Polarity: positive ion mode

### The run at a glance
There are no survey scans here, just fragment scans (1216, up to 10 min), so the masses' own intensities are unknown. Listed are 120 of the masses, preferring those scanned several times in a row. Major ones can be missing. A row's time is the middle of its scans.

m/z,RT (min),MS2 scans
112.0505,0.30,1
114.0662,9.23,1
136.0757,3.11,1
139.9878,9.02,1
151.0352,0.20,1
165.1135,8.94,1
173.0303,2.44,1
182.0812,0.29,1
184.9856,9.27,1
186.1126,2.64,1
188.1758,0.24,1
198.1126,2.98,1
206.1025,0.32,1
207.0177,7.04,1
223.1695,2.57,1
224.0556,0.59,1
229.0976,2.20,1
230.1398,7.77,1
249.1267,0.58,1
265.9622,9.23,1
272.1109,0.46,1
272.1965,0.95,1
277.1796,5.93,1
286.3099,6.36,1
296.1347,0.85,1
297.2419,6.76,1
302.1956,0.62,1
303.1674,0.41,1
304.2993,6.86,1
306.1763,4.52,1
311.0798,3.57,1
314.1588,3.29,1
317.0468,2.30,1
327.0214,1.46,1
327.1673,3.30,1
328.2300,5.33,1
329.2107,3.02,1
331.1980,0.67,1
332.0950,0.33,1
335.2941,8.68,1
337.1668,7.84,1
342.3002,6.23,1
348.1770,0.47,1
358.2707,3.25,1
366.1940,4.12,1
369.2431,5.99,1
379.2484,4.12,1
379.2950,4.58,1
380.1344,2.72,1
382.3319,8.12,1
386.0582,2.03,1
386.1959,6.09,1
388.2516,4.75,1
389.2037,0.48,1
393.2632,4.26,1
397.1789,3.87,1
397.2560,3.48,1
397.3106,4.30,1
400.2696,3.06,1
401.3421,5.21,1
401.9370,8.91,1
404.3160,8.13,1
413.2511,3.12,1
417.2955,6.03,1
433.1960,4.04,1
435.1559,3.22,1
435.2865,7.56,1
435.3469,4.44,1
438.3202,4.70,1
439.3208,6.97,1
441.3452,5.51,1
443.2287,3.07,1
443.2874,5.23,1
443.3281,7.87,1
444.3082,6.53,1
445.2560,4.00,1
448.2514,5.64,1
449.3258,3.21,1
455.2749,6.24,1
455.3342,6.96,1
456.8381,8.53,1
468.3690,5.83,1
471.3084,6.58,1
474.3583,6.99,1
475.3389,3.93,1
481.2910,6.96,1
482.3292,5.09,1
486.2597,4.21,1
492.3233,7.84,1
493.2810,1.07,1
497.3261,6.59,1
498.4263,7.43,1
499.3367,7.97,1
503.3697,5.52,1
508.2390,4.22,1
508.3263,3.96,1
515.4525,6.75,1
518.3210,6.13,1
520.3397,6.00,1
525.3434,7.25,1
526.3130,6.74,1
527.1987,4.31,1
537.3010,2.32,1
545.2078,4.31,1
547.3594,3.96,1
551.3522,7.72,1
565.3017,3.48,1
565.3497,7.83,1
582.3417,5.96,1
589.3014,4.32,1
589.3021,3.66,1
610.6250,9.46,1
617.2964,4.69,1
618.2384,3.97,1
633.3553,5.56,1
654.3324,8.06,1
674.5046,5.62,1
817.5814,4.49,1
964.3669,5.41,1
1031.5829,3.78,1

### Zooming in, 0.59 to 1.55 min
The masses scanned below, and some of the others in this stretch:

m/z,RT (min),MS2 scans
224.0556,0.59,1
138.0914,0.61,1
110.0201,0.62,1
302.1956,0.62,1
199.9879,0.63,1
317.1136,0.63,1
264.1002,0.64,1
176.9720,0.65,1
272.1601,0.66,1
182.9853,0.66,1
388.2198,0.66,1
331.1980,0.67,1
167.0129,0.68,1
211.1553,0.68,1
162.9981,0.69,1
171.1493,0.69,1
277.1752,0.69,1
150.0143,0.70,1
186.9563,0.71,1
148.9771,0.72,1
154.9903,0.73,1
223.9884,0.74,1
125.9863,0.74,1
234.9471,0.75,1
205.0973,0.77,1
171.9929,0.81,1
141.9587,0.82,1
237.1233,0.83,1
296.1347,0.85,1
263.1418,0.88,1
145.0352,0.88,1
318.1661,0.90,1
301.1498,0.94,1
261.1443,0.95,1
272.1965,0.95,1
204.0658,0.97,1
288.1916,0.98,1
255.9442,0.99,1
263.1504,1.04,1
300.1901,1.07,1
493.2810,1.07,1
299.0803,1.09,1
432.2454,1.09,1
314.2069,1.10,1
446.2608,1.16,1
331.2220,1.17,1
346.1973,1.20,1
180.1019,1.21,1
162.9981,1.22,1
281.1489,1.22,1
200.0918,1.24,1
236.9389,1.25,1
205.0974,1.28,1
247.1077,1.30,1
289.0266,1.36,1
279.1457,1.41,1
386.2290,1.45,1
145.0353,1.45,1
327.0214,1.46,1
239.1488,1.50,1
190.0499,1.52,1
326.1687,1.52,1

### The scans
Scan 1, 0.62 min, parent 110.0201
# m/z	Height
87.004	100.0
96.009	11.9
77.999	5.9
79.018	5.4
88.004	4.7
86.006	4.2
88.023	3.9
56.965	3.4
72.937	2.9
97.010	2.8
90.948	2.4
Reads as inorganic or metal-containing ion. A better scan would help confirm this. Estimated probability 0.90.

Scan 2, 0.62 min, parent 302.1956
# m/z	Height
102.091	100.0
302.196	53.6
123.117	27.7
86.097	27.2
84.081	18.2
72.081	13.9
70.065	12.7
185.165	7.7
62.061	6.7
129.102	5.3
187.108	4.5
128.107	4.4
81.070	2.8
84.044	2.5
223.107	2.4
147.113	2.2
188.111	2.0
Tentative composition C15H28NO5+. Estimated probability 0.74.
Possible structures for C15H27NO5 [M+H]+ (probability): CC1(C)CC(OC(=O)CCC(=O)O)CC(C)(C)N1CCO (18%) | CCON1C(C)(C)CC(OC(=O)CCC(=O)O)CC1(C)C (5%) | other (77%)
Peak assignments: 62.061 = C2H8NO+ | 70.065 = C4H8N+ | 72.081 = C4H10N+ | 84.081 = C5H10N+ | 86.097 = C5H12N+ | 102.091 = C5H12NO+ | 123.117 = C9H15+ (C6H13NO5 lost) | 128.107 = C7H14NO+ (C8H14O4 lost) | 302.196 = C15H28NO5+ precursor

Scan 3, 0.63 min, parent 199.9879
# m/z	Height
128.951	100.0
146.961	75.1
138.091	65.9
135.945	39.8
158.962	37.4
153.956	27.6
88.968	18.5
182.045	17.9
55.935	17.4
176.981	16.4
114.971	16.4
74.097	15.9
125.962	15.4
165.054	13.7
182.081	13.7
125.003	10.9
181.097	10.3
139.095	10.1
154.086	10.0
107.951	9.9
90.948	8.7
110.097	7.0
Reads as inorganic or metal-containing ion. Estimated probability 0.80.

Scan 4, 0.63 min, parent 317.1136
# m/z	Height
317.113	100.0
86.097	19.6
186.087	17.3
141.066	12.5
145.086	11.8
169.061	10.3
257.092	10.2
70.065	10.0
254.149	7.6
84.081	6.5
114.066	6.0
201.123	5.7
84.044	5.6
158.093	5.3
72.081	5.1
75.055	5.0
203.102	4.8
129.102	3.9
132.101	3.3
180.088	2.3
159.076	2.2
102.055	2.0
Tentative composition C11H22N2NaO5S+. Another ion of the same compound would help confirm this. Estimated probability 0.87.
Peak assignments: 70.065 = C4H8N+ | 72.081 = C4H10N+ | 75.055 = C2H7N2O+ | 84.044 = C4H6NO+ | 84.081 = C5H10N+ | 86.097 = C5H12N+ | 102.055 = C4H8NO2+ | 129.102 = C6H13N2O+ (C5H9NaO4S lost) | 132.101 = C6H14NO2+ (C5H8NNaO3S lost) | 141.066 = C6H9N2O2+ | 145.086 = C7H13O3+ (C4H9N2NaO2S lost) | 159.076 = C6H11N2O3+ (C5H11NaO2S lost) | 169.061 = C7H9N2O3+ | 201.123 = C9H17N2O3+ (C2H5NaO2S lost) | 203.102 = C8H15N2O4+ (C3H7NaOS lost) | 317.113 = C11H22N2NaO5S+ precursor

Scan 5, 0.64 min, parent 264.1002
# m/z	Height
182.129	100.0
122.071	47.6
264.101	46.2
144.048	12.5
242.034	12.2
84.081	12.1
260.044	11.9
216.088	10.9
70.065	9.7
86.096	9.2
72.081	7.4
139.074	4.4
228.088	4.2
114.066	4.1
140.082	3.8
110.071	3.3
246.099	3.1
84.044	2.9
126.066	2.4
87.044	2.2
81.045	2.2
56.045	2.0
By mass alone: 122.071 C6H8N3+, 86.096 C5H12N+, 84.081 C5H10N+, 72.081 C4H10N+, 70.065 C4H8N+.

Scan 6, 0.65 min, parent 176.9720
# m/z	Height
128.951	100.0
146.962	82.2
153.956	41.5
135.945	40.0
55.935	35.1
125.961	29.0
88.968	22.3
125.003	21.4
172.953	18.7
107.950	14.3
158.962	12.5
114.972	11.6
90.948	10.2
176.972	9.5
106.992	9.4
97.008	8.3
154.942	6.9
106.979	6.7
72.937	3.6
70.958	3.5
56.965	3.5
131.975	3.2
Reads as inorganic or metal-containing ion. Estimated probability 0.80.

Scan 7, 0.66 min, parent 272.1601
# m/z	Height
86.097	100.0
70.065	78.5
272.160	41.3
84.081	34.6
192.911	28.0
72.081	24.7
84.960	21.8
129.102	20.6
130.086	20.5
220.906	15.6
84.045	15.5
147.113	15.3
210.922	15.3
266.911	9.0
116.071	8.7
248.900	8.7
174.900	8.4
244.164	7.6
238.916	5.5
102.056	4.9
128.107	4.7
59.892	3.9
Likely formula C12H21N3O4 ([M+H]+, ion C12H22N3O4+). A better scan would help confirm this. Estimated probability 0.82.
Peak assignments: 70.065 = C4H8N+ | 72.081 = C4H10N+ | 84.045 = C4H6NO+ (C8H16N2O3 lost) | 84.081 = C5H10N+ (C7H12N2O4 lost) | 86.097 = C5H12N+ (C7H10N2O4 lost) | 102.056 = C4H8NO2+ (C8H14N2O2 lost) | 116.071 = C5H10NO2+ (C7H12N2O2 lost) | 128.107 = C7H14NO+ (C5H8N2O3 lost) | 129.102 = C6H13N2O+ (C6H9NO3 lost) | 130.086 = C6H12NO2+ (C6H10N2O2 lost) | 147.113 = C6H15N2O2+ (C6H7NO2 lost) | 272.160 = C12H22N3O4+ precursor

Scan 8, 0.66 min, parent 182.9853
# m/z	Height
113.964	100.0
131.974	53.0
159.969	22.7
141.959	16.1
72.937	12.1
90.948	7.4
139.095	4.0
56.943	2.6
Reads as inorganic or metal-containing ion. Estimated probability 0.80.

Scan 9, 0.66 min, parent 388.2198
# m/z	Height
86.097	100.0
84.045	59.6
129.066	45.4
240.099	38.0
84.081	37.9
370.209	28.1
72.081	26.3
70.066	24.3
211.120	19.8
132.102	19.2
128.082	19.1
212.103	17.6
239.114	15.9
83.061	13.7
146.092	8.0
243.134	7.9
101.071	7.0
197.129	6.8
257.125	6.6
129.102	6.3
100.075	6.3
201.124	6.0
[M+H]+ of C16H29N5O6; a weak lead is Gln-Gln-Leu, CC(C)CC(NC(=O)C(CCC(N)=O)NC(=O)C(N)CCC(N)=O)C(=O)O or something close to it. Estimated probability 0.51. Class: Polypeptides.
Possible structures for C16H29N5O6 [M+H]+ (probability): Gln-Gln-Leu, CC(C)CC(NC(=O)C(CCC(N)=O)NC(=O)C(N)CCC(N)=O)C(=O)O (43%) | Gln-Gln-Ile, CCC(C)C(NC(=O)C(CCC(N)=O)NC(=O)C(N)CCC(N)=O)C(=O)O (10%) | other (47%)
Peak assignments: 70.066 = C4H8N+ | 72.081 = C4H10N+ | 83.061 = C4H7N2+ | 84.045 = C4H6NO+ | 84.081 = C5H10N+ | 86.097 = C5H12N+ | 100.075 = C5H10NO+ | 101.071 = C4H9N2O+ | 128.082 = C5H10N3O+ | 129.066 = C5H9N2O2+ | 129.102 = C6H13N2O+ | 132.102 = C6H14NO2+ | 146.092 = C5H12N3O2+ | 197.129 = C10H17N2O2+ (C6H13N3O4 lost) | 201.124 = C9H17N2O3+ (C7H13N3O3 lost) | 211.120 = C9H15N4O2+ (C7H15NO4 lost) | 212.103 = C9H14N3O3+ (C7H16N2O3 lost) | 239.114 = C10H15N4O3+ (C6H15NO3 lost) | 240.099 = C10H14N3O4+ (C6H16N2O2 lost) | 243.134 = C11H19N2O4+ (C5H11N3O2 lost) | 257.125 = C10H17N4O4+ (C6H13NO2 lost) | 370.209 = C16H28N5O5+ (H2O lost)

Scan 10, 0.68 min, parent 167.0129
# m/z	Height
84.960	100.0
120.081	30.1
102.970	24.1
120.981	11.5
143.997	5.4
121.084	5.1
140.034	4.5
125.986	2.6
Reads as calcium adduct ion (CaC5H7N2O2+). Estimated probability 0.86.

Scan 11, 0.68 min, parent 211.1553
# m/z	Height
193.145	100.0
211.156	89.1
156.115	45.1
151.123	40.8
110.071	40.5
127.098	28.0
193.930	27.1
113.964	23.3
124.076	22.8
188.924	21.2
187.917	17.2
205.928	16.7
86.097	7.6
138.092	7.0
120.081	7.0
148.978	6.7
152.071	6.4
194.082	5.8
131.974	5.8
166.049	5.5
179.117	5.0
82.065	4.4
Tentative composition C10H19N4O+. Estimated probability 0.82.
Peak assignments: 82.065 = C5H8N+ (C5H11N3O lost) | 86.097 = C5H12N+ (C5H7N3O lost) | 110.071 = C5H8N3+ (C5H11NO lost) | 120.081 = C8H10N+ (C2H9N3O lost) | 124.076 = C7H10NO+ (C3H9N3 lost) | 127.098 = C5H11N4+ (C5H8O lost) | 138.092 = C8H12NO+ (C2H7N3 lost) | 151.123 = C9H15N2+ (CH4N2O lost) | 193.145 = C10H17N4+ (H2O lost) | 211.156 = C10H19N4O+ precursor

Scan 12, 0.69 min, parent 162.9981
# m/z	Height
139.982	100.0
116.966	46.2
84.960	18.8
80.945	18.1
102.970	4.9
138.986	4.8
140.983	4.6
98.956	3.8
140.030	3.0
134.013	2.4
Reads as inorganic or metal-containing ion. Estimated probability 0.80.

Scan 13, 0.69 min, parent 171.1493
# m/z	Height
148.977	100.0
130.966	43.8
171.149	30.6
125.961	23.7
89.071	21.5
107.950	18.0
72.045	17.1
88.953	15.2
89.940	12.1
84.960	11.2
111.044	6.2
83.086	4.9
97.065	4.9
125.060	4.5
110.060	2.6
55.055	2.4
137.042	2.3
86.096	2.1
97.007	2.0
Tentative composition C9H19N2O+. Much of the strong signal is not assigned to this ion.

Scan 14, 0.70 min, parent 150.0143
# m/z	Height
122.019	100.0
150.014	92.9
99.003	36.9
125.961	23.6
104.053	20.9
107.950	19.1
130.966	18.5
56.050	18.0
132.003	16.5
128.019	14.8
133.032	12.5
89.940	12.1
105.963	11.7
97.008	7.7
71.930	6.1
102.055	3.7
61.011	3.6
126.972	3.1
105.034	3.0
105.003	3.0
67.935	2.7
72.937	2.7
Mass differences fit H2O to 132.003, CO to 122.019.

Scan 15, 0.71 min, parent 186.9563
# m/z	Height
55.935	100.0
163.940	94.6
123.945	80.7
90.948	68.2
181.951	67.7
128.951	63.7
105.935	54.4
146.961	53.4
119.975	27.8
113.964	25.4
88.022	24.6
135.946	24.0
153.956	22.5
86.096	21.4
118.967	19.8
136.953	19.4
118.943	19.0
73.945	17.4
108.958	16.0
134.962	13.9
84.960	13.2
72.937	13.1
Reads as inorganic or metal-containing ion. Estimated probability 0.80.

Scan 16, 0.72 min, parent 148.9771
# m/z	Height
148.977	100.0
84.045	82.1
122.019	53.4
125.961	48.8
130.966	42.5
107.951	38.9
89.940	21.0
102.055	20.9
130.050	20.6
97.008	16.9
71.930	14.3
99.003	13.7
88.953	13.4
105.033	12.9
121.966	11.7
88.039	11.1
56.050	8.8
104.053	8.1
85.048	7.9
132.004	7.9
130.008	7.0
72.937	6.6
Reads as iron adduct ion (FeC2H7NO3+). Estimated probability 0.97.

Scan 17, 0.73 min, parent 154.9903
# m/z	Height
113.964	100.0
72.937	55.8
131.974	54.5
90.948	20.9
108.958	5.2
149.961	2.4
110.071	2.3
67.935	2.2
Reads as inorganic or metal-containing ion. Estimated probability 0.80.

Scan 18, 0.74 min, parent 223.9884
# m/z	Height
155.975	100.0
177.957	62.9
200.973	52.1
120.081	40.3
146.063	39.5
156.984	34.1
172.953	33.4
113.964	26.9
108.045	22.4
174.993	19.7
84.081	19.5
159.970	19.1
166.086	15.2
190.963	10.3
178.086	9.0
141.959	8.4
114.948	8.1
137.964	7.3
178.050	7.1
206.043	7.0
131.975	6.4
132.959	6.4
Reads as inorganic or metal-containing ion. Estimated probability 0.80.

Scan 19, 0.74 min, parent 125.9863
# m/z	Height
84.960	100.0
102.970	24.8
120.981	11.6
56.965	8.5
Reads as calcium adduct ion (CaC3H4NO2+). Estimated probability 0.65.

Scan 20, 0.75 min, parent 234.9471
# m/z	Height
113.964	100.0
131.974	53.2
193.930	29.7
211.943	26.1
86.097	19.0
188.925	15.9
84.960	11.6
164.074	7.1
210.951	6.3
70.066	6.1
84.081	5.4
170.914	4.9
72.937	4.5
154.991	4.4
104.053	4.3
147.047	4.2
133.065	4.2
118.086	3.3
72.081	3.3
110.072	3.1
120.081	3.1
Reads as inorganic or metal-containing ion. Estimated probability 0.80.

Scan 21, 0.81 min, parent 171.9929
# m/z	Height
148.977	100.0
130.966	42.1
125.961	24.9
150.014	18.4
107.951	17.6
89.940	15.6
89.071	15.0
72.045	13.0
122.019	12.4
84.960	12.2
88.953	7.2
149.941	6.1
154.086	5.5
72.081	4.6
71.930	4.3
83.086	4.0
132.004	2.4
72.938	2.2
Reads as inorganic or metal-containing ion. Estimated probability 0.80.

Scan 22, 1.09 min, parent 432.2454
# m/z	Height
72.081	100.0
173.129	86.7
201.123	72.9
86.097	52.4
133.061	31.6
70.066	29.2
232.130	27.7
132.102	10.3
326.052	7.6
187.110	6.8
Likely formula C18H33N5O7 ([M+H]+, ion C18H34N5O7+). A better scan would help confirm this. Estimated probability 0.77.
Peak assignments: 70.066 = C4H8N+ | 72.081 = C4H10N+ | 86.097 = C5H12N+ | 132.102 = C6H14NO2+ | 133.061 = C4H9N2O3+ | 173.129 = C8H17N2O2+ | 201.123 = C9H17N2O3+ | 232.130 = C9H18N3O4+

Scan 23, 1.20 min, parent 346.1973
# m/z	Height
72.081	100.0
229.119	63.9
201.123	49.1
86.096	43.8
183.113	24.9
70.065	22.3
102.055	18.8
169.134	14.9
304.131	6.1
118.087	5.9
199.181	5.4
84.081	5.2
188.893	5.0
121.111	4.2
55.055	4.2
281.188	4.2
Likely formula C15H27N3O6 ([M+H]+, ion C15H28N3O6+). Estimated probability 0.98.
Possible structures for C15H27N3O6 [M+H]+ (probability): Val-Glu-Val, CC(C)C(N)C(=O)NC(CCC(=O)O)C(=O)NC(C(=O)O)C(C)C (28%) | Glu-Val-Val, CC(C)C(NC(=O)C(NC(=O)C(N)CCC(=O)O)C(C)C)C(=O)O (10%) | other (62%)
Peak assignments: 55.055 = C4H7+ | 70.065 = C4H8N+ | 72.081 = C4H10N+ | 84.081 = C5H10N+ | 86.096 = C5H12N+ | 102.055 = C4H8NO2+ | 118.087 = C5H12NO2+ | 169.134 = C9H17N2O+ (C6H11NO5 lost) | 183.113 = C9H15N2O2+ (C6H13NO4 lost) | 199.181 = C11H23N2O+ (C4H5NO5 lost) | 201.123 = C9H17N2O3+ (C6H11NO3 lost) | 229.119 = C10H17N2O4+ (C5H11NO2 lost)

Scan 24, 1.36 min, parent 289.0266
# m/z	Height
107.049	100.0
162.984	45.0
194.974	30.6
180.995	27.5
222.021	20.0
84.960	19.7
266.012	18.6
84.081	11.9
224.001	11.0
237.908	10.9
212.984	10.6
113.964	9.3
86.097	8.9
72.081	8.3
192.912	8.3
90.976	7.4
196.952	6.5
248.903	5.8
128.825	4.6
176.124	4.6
Reads as inorganic or metal-containing ion. Estimated probability 0.80.

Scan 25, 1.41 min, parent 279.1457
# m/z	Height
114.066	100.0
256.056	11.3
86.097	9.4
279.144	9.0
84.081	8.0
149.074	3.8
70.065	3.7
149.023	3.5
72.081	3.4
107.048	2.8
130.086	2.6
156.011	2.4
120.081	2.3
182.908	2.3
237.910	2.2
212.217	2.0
Tentative composition C13H19N4O3+. Estimated probability 0.69.
Peak assignments: 84.081 = C5H10N+ (C8H9N3O3 lost) | 86.097 = C5H12N+ (C8H7N3O3 lost) | 114.066 = C4H8N3O+ (C9H11NO2 lost) | 279.144 = C13H19N4O3+ precursor

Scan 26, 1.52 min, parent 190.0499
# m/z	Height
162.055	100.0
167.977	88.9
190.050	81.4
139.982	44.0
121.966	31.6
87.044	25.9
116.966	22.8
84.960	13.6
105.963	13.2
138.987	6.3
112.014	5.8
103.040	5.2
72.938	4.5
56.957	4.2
[M+H]+ of C10H7NO3, probably Kynurenic acid, O=C(O)c1cc(=O)c2ccccc2[nH]1. Much of the strong signal is not assigned to this ion.

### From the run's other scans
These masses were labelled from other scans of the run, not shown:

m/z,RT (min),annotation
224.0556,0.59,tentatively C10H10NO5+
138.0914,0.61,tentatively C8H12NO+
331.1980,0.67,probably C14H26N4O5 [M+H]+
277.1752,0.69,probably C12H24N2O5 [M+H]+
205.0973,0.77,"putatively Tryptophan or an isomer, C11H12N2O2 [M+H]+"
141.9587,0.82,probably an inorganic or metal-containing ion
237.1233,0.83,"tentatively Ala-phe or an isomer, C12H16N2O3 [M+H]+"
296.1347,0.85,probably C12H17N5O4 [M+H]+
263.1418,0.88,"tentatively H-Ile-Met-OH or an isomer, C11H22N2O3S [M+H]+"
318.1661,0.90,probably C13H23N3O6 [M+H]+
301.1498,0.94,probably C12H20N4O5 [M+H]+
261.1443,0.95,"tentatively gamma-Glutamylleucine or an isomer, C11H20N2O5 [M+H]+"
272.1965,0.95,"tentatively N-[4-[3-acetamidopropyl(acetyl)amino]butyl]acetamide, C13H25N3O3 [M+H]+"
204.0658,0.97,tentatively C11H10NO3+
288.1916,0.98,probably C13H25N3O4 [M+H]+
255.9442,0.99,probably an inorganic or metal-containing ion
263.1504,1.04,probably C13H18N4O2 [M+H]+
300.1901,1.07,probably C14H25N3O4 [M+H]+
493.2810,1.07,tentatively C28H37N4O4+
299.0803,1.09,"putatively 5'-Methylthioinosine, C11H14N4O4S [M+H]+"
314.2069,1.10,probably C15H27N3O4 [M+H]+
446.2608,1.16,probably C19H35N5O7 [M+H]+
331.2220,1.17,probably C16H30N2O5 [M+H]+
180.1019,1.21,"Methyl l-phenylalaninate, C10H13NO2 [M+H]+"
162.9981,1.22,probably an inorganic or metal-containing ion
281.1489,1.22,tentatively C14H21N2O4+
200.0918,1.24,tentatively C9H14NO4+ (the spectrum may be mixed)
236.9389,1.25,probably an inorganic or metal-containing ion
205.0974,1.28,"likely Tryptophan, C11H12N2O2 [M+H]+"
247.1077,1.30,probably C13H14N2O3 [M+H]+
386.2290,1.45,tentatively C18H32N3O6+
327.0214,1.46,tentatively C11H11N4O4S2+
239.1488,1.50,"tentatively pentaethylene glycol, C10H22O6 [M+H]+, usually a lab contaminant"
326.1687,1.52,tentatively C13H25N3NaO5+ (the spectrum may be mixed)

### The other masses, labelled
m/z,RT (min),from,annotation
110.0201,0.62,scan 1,probably an inorganic or metal-containing ion
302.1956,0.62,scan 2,tentatively C15H28NO5+
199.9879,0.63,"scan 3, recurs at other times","probably an inorganic or metal-containing ion (perhaps background, or a peak's tail)"
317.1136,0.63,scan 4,tentatively C11H22N2NaO5S+
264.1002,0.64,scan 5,unassigned
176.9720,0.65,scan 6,probably an inorganic or metal-containing ion
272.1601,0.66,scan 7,probably C12H21N3O4 [M+H]+
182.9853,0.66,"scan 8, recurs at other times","probably an inorganic or metal-containing ion (perhaps background, or a peak's tail)"
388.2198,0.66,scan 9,"tentatively Gln-Gln-Leu or an isomer, C16H29N5O6 [M+H]+"
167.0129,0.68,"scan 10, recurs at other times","probably a calcium adduct ion (perhaps background, or a peak's tail)"
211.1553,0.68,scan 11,tentatively C10H19N4O+
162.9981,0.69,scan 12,probably an inorganic or metal-containing ion
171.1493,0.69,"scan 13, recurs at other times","tentatively C9H19N2O+ (the spectrum may be mixed) (perhaps background, or a peak's tail)"
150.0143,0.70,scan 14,unassigned
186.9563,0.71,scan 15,probably an inorganic or metal-containing ion
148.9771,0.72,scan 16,probably an iron adduct ion
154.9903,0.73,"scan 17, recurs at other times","probably an inorganic or metal-containing ion (perhaps background, or a peak's tail)"
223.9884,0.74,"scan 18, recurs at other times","probably an inorganic or metal-containing ion (perhaps background, or a peak's tail)"
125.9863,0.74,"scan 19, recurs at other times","probably a calcium adduct ion (perhaps background, or a peak's tail)"
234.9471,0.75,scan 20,probably an inorganic or metal-containing ion
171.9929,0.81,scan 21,probably an inorganic or metal-containing ion
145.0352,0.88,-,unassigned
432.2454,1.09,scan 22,probably C18H33N5O7 [M+H]+
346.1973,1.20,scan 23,probably C15H27N3O6 [M+H]+
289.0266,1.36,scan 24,probably an inorganic or metal-containing ion
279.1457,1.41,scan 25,tentatively C13H19N4O3+
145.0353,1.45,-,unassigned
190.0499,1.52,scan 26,"likely Kynurenic acid, C10H7NO3 [M+H]+ (the spectrum may be mixed)"